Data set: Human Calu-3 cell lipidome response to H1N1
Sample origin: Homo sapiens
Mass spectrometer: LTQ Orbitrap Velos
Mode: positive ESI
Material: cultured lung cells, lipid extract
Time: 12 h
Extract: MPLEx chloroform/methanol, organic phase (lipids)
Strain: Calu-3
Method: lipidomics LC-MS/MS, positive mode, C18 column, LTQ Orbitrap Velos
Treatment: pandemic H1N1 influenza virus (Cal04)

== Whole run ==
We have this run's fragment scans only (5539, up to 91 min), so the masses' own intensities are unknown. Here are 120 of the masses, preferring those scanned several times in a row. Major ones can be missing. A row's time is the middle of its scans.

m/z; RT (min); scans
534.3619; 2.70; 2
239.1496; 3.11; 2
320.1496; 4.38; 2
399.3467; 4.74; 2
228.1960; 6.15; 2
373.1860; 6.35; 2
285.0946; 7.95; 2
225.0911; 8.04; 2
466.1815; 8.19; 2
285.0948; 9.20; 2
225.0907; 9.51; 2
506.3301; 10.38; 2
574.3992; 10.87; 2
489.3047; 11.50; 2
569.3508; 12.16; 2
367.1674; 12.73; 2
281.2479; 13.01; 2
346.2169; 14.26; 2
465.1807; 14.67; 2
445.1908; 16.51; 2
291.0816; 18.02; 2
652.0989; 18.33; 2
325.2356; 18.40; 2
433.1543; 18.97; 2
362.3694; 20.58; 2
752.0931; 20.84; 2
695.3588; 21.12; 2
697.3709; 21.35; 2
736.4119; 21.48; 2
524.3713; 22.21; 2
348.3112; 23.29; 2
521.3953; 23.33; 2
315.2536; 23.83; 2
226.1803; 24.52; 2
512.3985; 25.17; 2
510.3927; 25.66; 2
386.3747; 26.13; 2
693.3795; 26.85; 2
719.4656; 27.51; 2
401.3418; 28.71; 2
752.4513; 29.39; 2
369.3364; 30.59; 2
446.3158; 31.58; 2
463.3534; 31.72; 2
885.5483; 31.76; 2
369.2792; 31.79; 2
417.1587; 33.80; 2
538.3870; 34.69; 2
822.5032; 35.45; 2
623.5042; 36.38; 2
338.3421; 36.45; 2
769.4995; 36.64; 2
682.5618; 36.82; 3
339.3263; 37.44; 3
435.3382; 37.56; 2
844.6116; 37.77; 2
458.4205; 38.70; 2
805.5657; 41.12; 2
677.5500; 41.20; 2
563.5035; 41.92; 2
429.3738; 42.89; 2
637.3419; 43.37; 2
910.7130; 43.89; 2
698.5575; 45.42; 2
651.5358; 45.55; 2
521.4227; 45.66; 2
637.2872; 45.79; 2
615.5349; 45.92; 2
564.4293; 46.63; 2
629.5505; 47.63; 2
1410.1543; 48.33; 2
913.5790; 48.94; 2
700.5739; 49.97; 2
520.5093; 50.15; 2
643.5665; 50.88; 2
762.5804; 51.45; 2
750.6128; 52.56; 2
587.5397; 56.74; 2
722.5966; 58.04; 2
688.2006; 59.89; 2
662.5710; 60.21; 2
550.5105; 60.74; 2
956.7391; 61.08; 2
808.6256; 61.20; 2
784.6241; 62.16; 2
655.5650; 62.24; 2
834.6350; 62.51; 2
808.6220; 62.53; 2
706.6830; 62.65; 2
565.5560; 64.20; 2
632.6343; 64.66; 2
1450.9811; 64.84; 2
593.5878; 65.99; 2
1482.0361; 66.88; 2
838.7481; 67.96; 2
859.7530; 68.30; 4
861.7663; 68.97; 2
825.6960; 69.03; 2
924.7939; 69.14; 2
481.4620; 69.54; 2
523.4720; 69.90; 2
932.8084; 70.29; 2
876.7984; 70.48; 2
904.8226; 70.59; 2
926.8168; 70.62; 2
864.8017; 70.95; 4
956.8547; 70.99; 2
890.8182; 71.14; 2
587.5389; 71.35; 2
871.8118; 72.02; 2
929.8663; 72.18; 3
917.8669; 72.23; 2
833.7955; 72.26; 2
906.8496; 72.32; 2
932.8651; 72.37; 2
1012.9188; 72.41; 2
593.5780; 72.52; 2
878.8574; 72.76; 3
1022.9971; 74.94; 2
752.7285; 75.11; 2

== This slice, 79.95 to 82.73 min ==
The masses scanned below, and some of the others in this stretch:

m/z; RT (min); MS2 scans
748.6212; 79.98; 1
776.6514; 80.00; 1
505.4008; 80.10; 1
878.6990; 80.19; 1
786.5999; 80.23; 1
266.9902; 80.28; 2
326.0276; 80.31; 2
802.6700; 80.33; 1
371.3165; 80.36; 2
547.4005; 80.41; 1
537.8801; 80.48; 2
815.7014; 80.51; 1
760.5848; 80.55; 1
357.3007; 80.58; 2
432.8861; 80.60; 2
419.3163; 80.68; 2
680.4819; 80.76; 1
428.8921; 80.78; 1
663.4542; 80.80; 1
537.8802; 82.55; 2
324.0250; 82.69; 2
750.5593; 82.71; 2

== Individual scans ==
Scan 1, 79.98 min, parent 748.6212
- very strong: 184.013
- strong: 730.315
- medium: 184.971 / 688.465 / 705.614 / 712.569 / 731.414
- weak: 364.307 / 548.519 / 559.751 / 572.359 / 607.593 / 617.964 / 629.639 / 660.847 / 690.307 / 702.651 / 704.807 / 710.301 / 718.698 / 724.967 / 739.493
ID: Tentative composition C42H87NO7P+. Class: Glycerophospholipids.
Assigned peaks: 705.614 C41H86O6P+ loss of HNCO

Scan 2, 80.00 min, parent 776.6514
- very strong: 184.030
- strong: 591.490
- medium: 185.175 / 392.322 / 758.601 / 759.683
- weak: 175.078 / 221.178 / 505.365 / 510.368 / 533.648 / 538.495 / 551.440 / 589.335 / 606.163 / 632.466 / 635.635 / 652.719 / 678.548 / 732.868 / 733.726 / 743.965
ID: Tentative composition C44H91NO7P+. A better scan would help confirm this.

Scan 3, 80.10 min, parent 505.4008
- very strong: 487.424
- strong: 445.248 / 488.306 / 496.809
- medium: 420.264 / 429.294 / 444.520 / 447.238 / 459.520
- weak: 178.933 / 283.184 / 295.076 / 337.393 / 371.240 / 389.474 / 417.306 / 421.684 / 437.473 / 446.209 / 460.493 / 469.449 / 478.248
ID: Tentative composition C30H53N2O4+. A better scan would help confirm this. Much of the strong signal is not assigned to this ion.

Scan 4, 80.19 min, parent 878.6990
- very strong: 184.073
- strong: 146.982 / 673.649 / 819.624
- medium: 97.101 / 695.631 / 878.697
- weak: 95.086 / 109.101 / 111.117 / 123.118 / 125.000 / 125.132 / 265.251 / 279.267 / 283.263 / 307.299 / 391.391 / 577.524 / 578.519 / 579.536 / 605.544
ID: Losses from the precursor: C3H9N to 819.624. Low-mass fragments fit 97.101 C7H13+.

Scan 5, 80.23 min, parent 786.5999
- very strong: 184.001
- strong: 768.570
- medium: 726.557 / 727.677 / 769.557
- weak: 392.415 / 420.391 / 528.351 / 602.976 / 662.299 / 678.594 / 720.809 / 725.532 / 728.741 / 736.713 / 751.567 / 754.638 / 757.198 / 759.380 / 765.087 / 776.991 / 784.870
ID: Tentative composition C44H85NO8P+.
Assigned peaks: 768.570 C44H81O8P+• | 751.567 C44H80O7P+ loss of H2O + NH3 | 184.001 C3H7NO6P+

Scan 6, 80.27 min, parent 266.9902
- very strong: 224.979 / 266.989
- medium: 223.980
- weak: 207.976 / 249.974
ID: Reads as inorganic or metal-containing ion.

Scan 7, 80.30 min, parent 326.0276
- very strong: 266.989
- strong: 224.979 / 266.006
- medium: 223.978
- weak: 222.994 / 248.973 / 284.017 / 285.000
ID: Reads as inorganic or metal-containing ion. A better scan would help confirm this.

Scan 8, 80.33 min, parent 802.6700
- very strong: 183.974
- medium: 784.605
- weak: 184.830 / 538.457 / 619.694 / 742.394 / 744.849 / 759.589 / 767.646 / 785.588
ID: Tentative composition C46H93NO7P+. A better scan would help confirm this. Much of the strong signal is not assigned to this ion.

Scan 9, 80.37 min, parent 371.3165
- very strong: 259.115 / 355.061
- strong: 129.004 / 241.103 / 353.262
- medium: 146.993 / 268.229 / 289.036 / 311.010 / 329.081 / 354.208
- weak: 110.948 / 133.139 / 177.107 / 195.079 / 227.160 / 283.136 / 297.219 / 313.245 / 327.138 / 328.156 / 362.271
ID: The ion is C22H43O4+. A better scan would help confirm this. Much of the strong signal is not assigned to this ion.

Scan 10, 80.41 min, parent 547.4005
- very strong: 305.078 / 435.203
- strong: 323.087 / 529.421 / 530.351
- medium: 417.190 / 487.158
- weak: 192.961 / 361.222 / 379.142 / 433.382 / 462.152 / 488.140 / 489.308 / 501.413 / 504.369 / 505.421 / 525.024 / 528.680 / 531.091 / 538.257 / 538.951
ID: The ion is C33H55O6+. A better scan would help confirm this. Much of the strong signal is not assigned to this ion.

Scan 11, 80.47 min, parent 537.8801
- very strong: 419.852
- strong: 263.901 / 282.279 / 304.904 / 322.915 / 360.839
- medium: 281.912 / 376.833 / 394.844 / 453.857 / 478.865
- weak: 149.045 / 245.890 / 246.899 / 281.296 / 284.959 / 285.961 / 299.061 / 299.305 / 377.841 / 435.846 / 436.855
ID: Reads as inorganic or metal-containing ion.

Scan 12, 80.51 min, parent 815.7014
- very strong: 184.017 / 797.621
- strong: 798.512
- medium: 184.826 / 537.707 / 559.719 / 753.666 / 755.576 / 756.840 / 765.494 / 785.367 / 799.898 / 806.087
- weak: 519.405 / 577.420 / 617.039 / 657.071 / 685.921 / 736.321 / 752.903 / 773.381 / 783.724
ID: Tentative composition C47H96N2O6P+.

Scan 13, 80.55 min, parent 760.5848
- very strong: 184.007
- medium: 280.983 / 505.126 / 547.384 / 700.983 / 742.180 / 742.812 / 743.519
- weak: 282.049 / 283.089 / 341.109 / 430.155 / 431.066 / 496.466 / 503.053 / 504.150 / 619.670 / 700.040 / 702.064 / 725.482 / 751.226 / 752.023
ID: Tentative composition C42H83NO8P+. Class: Glycerophospholipids.

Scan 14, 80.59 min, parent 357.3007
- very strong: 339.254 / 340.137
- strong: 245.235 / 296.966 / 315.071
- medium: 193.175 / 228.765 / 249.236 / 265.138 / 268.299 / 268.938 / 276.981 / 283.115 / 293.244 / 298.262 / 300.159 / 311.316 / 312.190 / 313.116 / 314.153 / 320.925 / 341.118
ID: Tentative composition C21H41O4+. A better scan would help confirm this.

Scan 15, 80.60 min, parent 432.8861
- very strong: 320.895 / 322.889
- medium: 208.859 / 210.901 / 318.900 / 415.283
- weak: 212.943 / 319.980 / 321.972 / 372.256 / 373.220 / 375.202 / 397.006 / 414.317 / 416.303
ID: Reads as inorganic or metal-containing ion.

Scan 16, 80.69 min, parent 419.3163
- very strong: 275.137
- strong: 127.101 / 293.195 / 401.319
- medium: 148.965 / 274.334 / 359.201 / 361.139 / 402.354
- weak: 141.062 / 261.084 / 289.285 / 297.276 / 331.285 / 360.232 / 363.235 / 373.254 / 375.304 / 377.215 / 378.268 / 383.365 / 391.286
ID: Tentative composition C26H43O4+. A better scan would help confirm this. Much of the strong signal is not assigned to this ion.

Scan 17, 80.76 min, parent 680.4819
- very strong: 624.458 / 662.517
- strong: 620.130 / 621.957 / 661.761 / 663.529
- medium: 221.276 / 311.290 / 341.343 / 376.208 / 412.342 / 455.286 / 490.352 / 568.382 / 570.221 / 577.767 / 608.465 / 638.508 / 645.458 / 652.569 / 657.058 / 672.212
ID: Tentative composition C42H67NO4P+. Another ion of the same compound would help confirm this.

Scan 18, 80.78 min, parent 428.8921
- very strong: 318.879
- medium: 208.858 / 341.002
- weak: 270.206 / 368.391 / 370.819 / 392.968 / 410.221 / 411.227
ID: [M+H]+ of C9H15Cl6O4P, probably Tris(1,3-dichloro-2-propyl) phosphate, O=P(OC(CCl)CCl)(OC(CCl)CCl)OC(CCl)CCl. Class: Organic phosphoric acids and derivatives. A better scan would help confirm this.
Structure candidates for C9H15Cl6O4P [M+H]+, most likely first: Tris(1,3-dichloro-2-propyl) phosphate, O=P(OC(CCl)CCl)(OC(CCl)CCl)OC(CCl)CCl 74% | something else 26%

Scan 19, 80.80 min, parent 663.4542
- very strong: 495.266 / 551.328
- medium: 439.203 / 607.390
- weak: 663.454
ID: [M+H]+ of C42H63O4P, probably Tris(2,4-di-tert-butylphenyl)phosphate, CC(C)(C)c1ccc(OP(=O)(Oc2ccc(C(C)(C)C)cc2C(C)(C)C)Oc2ccc(C(C)(C)C)cc2C(C)(C)C)c(C(C)(C)C)c1. Class: Organic phosphoric acids and derivatives.
Structure candidates for C42H63O4P [M+H]+, most likely first: Tris(2,4-di-tert-butylphenyl)phosphate, CC(C)(C)c1ccc(OP(=O)(Oc2ccc(C(C)(C)C)cc2C(C)(C)C)Oc2ccc(C(C)(C)C)cc2C(C)(C)C)c(C(C)(C)C)c1 80% | tris(3,5-ditert-butylphenyl) phosphate, CC(C)(C)c1cc(OP(=O)(Oc2cc(C(C)(C)C)cc(C(C)(C)C)c2)Oc2cc(C(C)(C)C)cc(C(C)(C)C)c2)cc(C(C)(C)C)c1 4% | something else 16%
Assigned peaks: 663.454 precursor | 607.390 C38H56O4P+ loss of C4H8 | 551.328 C34H48O4P+ loss of C8H16 | 495.266 C30H40O4P+ loss of C12H24 | 439.203 C26H32O4P+

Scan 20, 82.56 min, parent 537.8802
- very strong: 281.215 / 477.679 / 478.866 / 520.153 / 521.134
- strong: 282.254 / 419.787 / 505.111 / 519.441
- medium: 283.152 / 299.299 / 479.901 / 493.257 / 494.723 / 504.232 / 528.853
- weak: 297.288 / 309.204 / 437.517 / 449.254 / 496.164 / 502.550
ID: Reads as inorganic or metal-containing ion. A better scan would help confirm this.

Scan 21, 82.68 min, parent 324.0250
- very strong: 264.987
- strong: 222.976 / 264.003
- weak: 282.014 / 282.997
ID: Tentative formulas, best first: C11H12NNaO7P+ 0.23; C6H16NO10P2+ 0.09. Losses from the precursor: C2H4O2 to 264.003.

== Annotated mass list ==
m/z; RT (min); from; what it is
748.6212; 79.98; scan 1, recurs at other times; tentatively C42H87NO7P+ (perhaps background, or a peak's tail)
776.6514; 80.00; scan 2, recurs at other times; tentatively C44H91NO7P+ (perhaps background, or a peak's tail)
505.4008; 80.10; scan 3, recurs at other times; tentatively C30H53N2O4+ (the spectrum may be mixed) (perhaps background, or a peak's tail)
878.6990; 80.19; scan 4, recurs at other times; not assigned (perhaps background, or a peak's tail)
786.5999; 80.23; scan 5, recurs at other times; tentatively C44H85NO8P+ (perhaps background, or a peak's tail)
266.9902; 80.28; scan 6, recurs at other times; probably an inorganic or metal-containing ion (perhaps background, or a peak's tail)
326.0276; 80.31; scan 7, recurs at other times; probably an inorganic or metal-containing ion (perhaps background, or a peak's tail)
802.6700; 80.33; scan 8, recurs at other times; tentatively C46H93NO7P+ (the spectrum may be mixed) (perhaps background, or a peak's tail)
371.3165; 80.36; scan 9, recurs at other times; probably C22H43O4+ (the spectrum may be mixed) (perhaps background, or a peak's tail)
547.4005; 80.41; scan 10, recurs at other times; probably C33H55O6+ (the spectrum may be mixed) (perhaps background, or a peak's tail)
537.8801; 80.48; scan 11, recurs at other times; probably an inorganic or metal-containing ion (perhaps background, or a peak's tail)
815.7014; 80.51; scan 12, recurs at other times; tentatively C47H96N2O6P+ (perhaps background, or a peak's tail)
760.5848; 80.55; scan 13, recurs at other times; tentatively C42H83NO8P+ (perhaps background, or a peak's tail)
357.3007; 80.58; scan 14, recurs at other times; tentatively C21H41O4+ (perhaps background, or a peak's tail)
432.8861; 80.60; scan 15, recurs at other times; probably an inorganic or metal-containing ion (perhaps background, or a peak's tail)
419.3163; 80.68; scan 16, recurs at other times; tentatively C26H43O4+ (the spectrum may be mixed) (perhaps background, or a peak's tail)
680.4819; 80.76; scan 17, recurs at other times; tentatively C42H67NO4P+ (perhaps background, or a peak's tail)
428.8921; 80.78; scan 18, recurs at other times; likely Tris(1,3-dichloro-2-propyl) phosphate, C9H15Cl6O4P [M+H]+, usually a lab contaminant (perhaps background, or a peak's tail)
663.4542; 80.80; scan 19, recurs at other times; likely Tris(2,4-di-tert-butylphenyl)phosphate, C42H63O4P [M+H]+, usually a lab contaminant (perhaps background, or a peak's tail)
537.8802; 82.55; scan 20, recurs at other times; probably an inorganic or metal-containing ion (perhaps background, or a peak's tail)
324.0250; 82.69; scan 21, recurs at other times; not assigned (perhaps background, or a peak's tail)
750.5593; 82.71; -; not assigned